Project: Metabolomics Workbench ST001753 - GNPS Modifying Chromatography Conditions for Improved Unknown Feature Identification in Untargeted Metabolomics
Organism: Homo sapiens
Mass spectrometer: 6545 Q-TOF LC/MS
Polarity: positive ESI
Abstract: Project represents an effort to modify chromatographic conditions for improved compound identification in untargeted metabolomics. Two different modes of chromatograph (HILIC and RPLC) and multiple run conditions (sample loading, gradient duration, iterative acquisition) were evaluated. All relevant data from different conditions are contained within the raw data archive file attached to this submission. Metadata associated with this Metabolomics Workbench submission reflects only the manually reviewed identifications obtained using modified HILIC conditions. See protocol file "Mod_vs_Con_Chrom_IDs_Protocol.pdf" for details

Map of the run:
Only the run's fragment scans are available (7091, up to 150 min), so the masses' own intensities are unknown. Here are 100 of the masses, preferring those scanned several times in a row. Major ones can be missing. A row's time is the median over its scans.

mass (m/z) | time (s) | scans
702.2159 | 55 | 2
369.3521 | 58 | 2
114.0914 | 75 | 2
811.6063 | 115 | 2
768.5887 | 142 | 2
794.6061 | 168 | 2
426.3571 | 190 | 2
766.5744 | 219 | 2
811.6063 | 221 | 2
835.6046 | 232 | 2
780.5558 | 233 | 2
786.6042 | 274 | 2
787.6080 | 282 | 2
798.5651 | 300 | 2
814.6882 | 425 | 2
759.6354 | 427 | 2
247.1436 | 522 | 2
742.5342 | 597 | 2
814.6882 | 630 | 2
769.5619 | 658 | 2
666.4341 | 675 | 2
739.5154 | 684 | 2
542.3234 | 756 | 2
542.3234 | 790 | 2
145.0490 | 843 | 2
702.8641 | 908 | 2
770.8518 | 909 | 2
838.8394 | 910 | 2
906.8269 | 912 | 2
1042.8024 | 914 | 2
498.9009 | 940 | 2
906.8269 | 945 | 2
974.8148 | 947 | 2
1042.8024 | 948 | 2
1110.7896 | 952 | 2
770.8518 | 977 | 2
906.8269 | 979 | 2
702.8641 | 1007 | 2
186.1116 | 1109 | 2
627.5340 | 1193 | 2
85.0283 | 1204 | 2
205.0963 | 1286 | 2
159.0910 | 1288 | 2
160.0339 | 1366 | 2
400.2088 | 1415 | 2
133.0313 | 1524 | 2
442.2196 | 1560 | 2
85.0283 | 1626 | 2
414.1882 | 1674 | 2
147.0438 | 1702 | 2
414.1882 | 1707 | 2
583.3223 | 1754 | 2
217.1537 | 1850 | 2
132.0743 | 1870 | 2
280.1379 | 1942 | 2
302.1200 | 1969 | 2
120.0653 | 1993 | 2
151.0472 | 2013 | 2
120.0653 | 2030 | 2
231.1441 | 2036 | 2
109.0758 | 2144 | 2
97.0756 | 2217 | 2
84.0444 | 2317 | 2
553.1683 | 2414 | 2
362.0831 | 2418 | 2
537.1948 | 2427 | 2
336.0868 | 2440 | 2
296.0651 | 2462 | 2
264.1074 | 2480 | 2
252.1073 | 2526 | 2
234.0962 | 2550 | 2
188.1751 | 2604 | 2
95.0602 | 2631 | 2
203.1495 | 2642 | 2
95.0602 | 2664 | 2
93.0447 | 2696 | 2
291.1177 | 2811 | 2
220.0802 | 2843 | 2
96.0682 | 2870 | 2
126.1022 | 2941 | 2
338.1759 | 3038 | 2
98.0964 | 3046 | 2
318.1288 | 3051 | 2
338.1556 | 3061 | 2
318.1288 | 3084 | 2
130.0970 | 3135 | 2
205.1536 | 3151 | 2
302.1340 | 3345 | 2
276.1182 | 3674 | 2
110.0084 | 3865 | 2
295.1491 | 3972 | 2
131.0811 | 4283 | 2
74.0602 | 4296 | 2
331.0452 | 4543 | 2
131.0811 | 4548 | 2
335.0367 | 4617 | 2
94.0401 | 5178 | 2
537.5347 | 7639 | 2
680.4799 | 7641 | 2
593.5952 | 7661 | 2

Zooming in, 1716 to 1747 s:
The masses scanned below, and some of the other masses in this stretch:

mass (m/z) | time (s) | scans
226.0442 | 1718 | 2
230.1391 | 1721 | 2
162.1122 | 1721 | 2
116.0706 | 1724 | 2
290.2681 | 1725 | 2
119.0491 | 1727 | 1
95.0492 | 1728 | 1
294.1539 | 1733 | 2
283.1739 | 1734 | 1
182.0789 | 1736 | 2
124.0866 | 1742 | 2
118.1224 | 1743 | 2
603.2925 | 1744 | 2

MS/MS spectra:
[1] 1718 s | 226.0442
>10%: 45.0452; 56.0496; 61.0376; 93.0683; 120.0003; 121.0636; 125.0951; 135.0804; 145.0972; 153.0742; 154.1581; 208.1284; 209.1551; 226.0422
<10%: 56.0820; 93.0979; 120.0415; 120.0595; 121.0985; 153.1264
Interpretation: Fragments with one fitting formula: 56.0496 C3H6N+. Formula: undetermined. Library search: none.

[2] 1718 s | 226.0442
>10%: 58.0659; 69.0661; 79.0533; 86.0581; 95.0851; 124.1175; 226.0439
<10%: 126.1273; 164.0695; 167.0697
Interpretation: Formula: undetermined. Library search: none.

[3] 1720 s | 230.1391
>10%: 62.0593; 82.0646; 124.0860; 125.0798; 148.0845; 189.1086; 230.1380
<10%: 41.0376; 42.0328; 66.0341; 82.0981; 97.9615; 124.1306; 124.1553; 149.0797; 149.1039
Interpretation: Ion formula C12H16N5+; adduct and structure open. Likely class: Diazines. A better scan would help confirm this.
Peaks:
41.0376 C3H5+
66.0341 C4H4N+
82.0646 C5H8N+
124.0860 C6H10N3+
230.1380 precursor

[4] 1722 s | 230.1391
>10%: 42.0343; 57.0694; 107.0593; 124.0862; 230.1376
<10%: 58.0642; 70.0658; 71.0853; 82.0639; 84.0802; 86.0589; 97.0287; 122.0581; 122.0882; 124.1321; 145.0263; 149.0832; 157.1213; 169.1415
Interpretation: Fragments with one fitting formula: 84.0802 C5H10N+, 71.0853 C5H11+, 70.0658 C4H8N+, 58.0642 C3H8N+, 57.0694 C4H9+, 42.0343 C2H4N+. Formula: undetermined. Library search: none.

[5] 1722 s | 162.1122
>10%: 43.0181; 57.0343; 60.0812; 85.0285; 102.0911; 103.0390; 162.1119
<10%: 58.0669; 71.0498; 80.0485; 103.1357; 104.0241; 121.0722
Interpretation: Ion formula C7H16NO3+; adduct and structure open.
Peaks:
43.0181 C2H3O+
57.0343 C3H5O+
60.0812 C3H10N+
85.0285 C4H5O2+
102.0911 C5H12NO+
103.0390 C4H7O3+
162.1119 precursor

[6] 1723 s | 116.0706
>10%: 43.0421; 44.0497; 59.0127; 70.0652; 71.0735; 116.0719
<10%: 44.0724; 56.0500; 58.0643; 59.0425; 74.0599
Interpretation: Ion formula C5H10NO2+; adduct and structure open.
Peaks:
44.0497 C2H6N+
56.0500 C3H6N+
58.0643 C3H8N+
59.0127 C2H3O2+
70.0652 C4H8N+
74.0599 C3H8NO+
116.0719 precursor

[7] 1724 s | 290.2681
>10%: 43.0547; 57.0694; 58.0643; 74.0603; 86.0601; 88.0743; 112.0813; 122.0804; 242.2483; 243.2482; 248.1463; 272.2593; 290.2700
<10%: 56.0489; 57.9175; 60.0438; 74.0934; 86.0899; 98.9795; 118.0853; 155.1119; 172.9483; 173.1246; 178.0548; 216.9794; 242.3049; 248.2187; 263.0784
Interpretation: C16H36NO3+; most likely C16H35NO3 as [M+H]+. No structure assigned. Likely class: Organonitrogen compounds.
Candidates for C16H35NO3 [M+H]+, with the chance of each:
N,N-bis(2-hydroxyethyl)dodecan-1-amine oxide, CCCCCCCCCCCC[N+]([O-])(CCO)CCO, p=49%
something else, p=51%
Peaks:
43.0547 C3H7+
56.0489 C3H6N+
57.0694 C4H9+
58.0643 C3H8N+
60.0438 C2H6NO+
74.0603 C3H8NO+
86.0601 C4H8NO+
118.0853 C5H12NO2+
122.0804 C4H12NO3+
242.2483 C15H32NO+
272.2593 C16H34NO2+
290.2700 precursor

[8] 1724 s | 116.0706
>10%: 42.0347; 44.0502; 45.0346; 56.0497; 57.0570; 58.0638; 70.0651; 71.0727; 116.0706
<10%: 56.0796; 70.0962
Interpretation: Ion formula C5H10NO2+; adduct and structure open.
Peaks:
42.0347 C2H4N+
44.0502 C2H6N+
45.0346 C2H5O+
56.0497 C3H6N+
70.0651 C4H8N+
116.0706 precursor

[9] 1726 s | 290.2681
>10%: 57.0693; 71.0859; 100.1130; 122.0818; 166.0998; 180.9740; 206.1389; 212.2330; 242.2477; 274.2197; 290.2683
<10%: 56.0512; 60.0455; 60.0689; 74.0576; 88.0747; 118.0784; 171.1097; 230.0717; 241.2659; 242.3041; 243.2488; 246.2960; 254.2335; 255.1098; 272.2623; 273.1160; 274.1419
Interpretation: Ion formula probably C16H36NO3+.
Peaks:
57.0693 C4H9+
60.0455 C2H6NO+
71.0859 C5H11+
88.0747 C4H10NO+
100.1130 C6H14N+
122.0818 C4H12NO3+
242.2477 C15H32NO+
290.2683 precursor

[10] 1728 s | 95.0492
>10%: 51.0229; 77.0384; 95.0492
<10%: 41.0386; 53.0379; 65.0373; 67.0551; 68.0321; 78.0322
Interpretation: [M+H]+ of C6H6O, probably Phenol, Oc1ccccc1.
Candidates for C6H6O [M+H]+, with the chance of each:
Phenol, Oc1ccccc1, p=74%
something else, p=26%
Peaks:
41.0386 C3H5+
51.0229 C4H3+
77.0384 C6H5+ phenyl
95.0492 precursor

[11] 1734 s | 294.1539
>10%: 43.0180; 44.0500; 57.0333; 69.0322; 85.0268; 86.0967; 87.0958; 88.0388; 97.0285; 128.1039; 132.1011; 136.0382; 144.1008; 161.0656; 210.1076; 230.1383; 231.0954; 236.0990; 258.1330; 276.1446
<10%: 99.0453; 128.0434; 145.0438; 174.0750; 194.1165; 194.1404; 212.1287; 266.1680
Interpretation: C12H24NO7+; most likely C12H23NO7 as [M+H]+. No structure assigned.
Candidates for C12H23NO7 [M+H]+, with the chance of each:
CC(C)CC(NCC(=O)C(O)C(O)C(O)CO)C(=O)O, p=6%
CC(C)(C)C(N)C(=O)OCC(=O)C(O)C(O)C(O)CO, p=4%
something else, p=90%
Peaks:
43.0180 C2H3O+
44.0500 C2H6N+
57.0333 C3H5O+
69.0322 C4H5O+
86.0967 C5H12N+
88.0388 C3H6NO2+
97.0285 C5H5O2+
132.1011 C6H14NO2+
136.0382 C7H6NO2+
144.1008 C7H14NO2+
174.0750 C7H12NO4+
194.1165 C11H16NO2+
212.1287 C11H18NO3+
230.1383 C11H20NO4+
258.1330 C12H20NO5+
276.1446 C12H22NO6+

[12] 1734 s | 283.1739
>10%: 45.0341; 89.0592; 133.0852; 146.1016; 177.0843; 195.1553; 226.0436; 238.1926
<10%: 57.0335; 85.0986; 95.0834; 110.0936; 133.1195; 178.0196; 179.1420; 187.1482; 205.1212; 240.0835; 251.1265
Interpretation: Fragments with one fitting formula: 89.0592 C4H9O2+, 57.0335 C3H5O+, 45.0341 C2H5O+. Often a marker: 89.0592 (polyethylene glycol unit); isomers are possible. Candidate ion formulas, none certain: C12H27O7+ 0.32. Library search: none.

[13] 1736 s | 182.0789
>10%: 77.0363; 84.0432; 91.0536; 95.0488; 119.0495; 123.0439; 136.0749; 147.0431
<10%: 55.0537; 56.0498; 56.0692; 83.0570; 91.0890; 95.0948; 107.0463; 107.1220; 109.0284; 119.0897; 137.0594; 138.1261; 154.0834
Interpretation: [M+H]+ of C9H11NO3: Tyrosine, NC(Cc1ccc(O)cc1)C(=O)O, or an isomer much like it.
Candidates for C9H11NO3 [M+H]+, with the chance of each:
Tyrosine, NC(Cc1ccc(O)cc1)C(=O)O, p=44%
something else, p=56%
Peaks:
55.0537 C4H7+
56.0498 C3H6N+
84.0432 C4H6NO+
91.0536 C7H7+
95.0488 C6H7O+
109.0284 C6H5O2+
119.0495 C8H7O+
123.0439 C7H7O2+
136.0749 C8H10NO+
137.0594 C8H9O2+
147.0431 C9H7O2+

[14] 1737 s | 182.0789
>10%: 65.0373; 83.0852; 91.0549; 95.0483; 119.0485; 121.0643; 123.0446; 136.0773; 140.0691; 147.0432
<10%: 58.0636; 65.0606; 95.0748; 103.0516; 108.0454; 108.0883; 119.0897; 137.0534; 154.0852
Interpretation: Ion formula C9H12NO3+; adduct and structure open.
Peaks:
65.0373 C5H5+
83.0852 C6H11+
91.0549 C7H7+
95.0483 C6H7O+
119.0485 C8H7O+
121.0643 C8H9O+
123.0446 C7H7O2+
147.0432 C9H7O2+
154.0852 C8H12NO2+

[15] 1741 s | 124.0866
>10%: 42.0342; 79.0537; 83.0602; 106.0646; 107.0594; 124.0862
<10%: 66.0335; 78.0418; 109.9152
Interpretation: Ion formula C6H10N3+; adduct and structure open.
Peaks:
42.0342 C2H4N+
66.0335 C4H4N+
83.0602 C4H7N2+
107.0594 C6H7N2+
124.0862 precursor

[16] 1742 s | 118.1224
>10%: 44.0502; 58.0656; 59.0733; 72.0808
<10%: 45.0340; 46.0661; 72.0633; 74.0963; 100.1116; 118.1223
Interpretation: [M+H]+ of C6H15NO, probably N,N-Diethylethanolamine, CCN(CC)CCO. Likely class: Organonitrogen compounds.
Candidates for C6H15NO [M+H]+, with the chance of each:
N,N-Diethylethanolamine, CCN(CC)CCO, p=80%
something else, p=20%
Peaks:
44.0502 C2H6N+
45.0340 C2H5O+
46.0661 C2H8N+
58.0656 C3H8N+
72.0808 C4H10N+
74.0963 C4H12N+
100.1116 C6H14N+
118.1223 precursor

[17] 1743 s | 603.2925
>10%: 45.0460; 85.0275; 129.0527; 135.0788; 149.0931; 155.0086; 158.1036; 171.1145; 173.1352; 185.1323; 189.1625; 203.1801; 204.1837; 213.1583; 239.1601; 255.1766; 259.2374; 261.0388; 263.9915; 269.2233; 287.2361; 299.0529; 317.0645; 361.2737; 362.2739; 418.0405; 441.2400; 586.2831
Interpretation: Ion formula probably C29H48O11P+. A better scan would help confirm this.

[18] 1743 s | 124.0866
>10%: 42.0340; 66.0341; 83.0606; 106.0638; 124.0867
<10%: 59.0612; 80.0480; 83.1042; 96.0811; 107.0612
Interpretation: Ion formula C6H10N3+; adduct and structure open.
Peaks:
42.0340 C2H4N+
66.0341 C4H4N+
83.0606 C4H7N2+
107.0612 C6H7N2+
124.0867 precursor

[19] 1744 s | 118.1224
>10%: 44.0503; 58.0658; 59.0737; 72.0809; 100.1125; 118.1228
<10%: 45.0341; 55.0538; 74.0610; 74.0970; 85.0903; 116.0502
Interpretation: [M+H]+ of C6H15NO, probably N,N-Diethylethanolamine, CCN(CC)CCO.
Candidates for C6H15NO [M+H]+, with the chance of each:
N,N-Diethylethanolamine, CCN(CC)CCO, p=80%
something else, p=20%
Peaks:
44.0503 C2H6N+
45.0341 C2H5O+
58.0658 C3H8N+
72.0809 C4H10N+
74.0970 C4H12N+
100.1125 C6H14N+
118.1228 precursor

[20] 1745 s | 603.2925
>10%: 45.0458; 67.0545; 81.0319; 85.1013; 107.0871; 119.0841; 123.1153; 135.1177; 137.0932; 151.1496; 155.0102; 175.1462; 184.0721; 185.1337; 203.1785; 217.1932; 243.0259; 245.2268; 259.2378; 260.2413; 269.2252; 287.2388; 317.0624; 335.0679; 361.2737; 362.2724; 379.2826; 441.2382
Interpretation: Probably LPI 20:4, C29H49O12P, as [M+H-H2O]+.
Peaks:
67.0545 C5H7+
85.1013 C6H13+
135.1177 C10H15+
155.0102 C3H8O5P+
185.1337 C14H17+
203.1785 C15H23+
243.0259 C6H12O8P+
245.2268 C18H29+
269.2252 C20H29+
287.2388 C20H31O+
317.0624 C9H18O10P+
361.2737 C23H37O3+
379.2826 C23H39O4+
441.2382 C23H38O6P+

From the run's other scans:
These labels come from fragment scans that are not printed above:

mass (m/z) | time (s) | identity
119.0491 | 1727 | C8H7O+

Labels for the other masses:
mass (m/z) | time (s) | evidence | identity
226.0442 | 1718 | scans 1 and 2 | unlabelled
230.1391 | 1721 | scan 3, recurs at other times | probably C12H16N5+ (perhaps background, or a peak's tail)
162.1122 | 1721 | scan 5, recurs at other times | C7H16NO3+ (perhaps background, or a peak's tail)
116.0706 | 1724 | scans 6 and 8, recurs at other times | C5H10NO2+ (perhaps background, or a peak's tail)
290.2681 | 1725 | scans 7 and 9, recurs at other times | probably C16H35NO3 [M+H]+ (perhaps background, or a peak's tail)
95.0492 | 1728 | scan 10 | likely Phenol, C6H6O [M+H]+
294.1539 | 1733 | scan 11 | probably C12H23NO7 [M+H]+
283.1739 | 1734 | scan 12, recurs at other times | unlabelled (perhaps background, or a peak's tail)
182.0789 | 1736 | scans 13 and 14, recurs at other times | Tyrosine or an isomer, C9H11NO3 [M+H]+ (perhaps background, or a peak's tail)
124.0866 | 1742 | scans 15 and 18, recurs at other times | C6H10N3+ (perhaps background, or a peak's tail)
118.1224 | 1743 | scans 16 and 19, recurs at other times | likely N,N-Diethylethanolamine, C6H15NO [M+H]+, usually a lab contaminant (perhaps background, or a peak's tail)
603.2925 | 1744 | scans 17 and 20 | likely LPI 20:4, C29H49O12P [M+H-H2O]+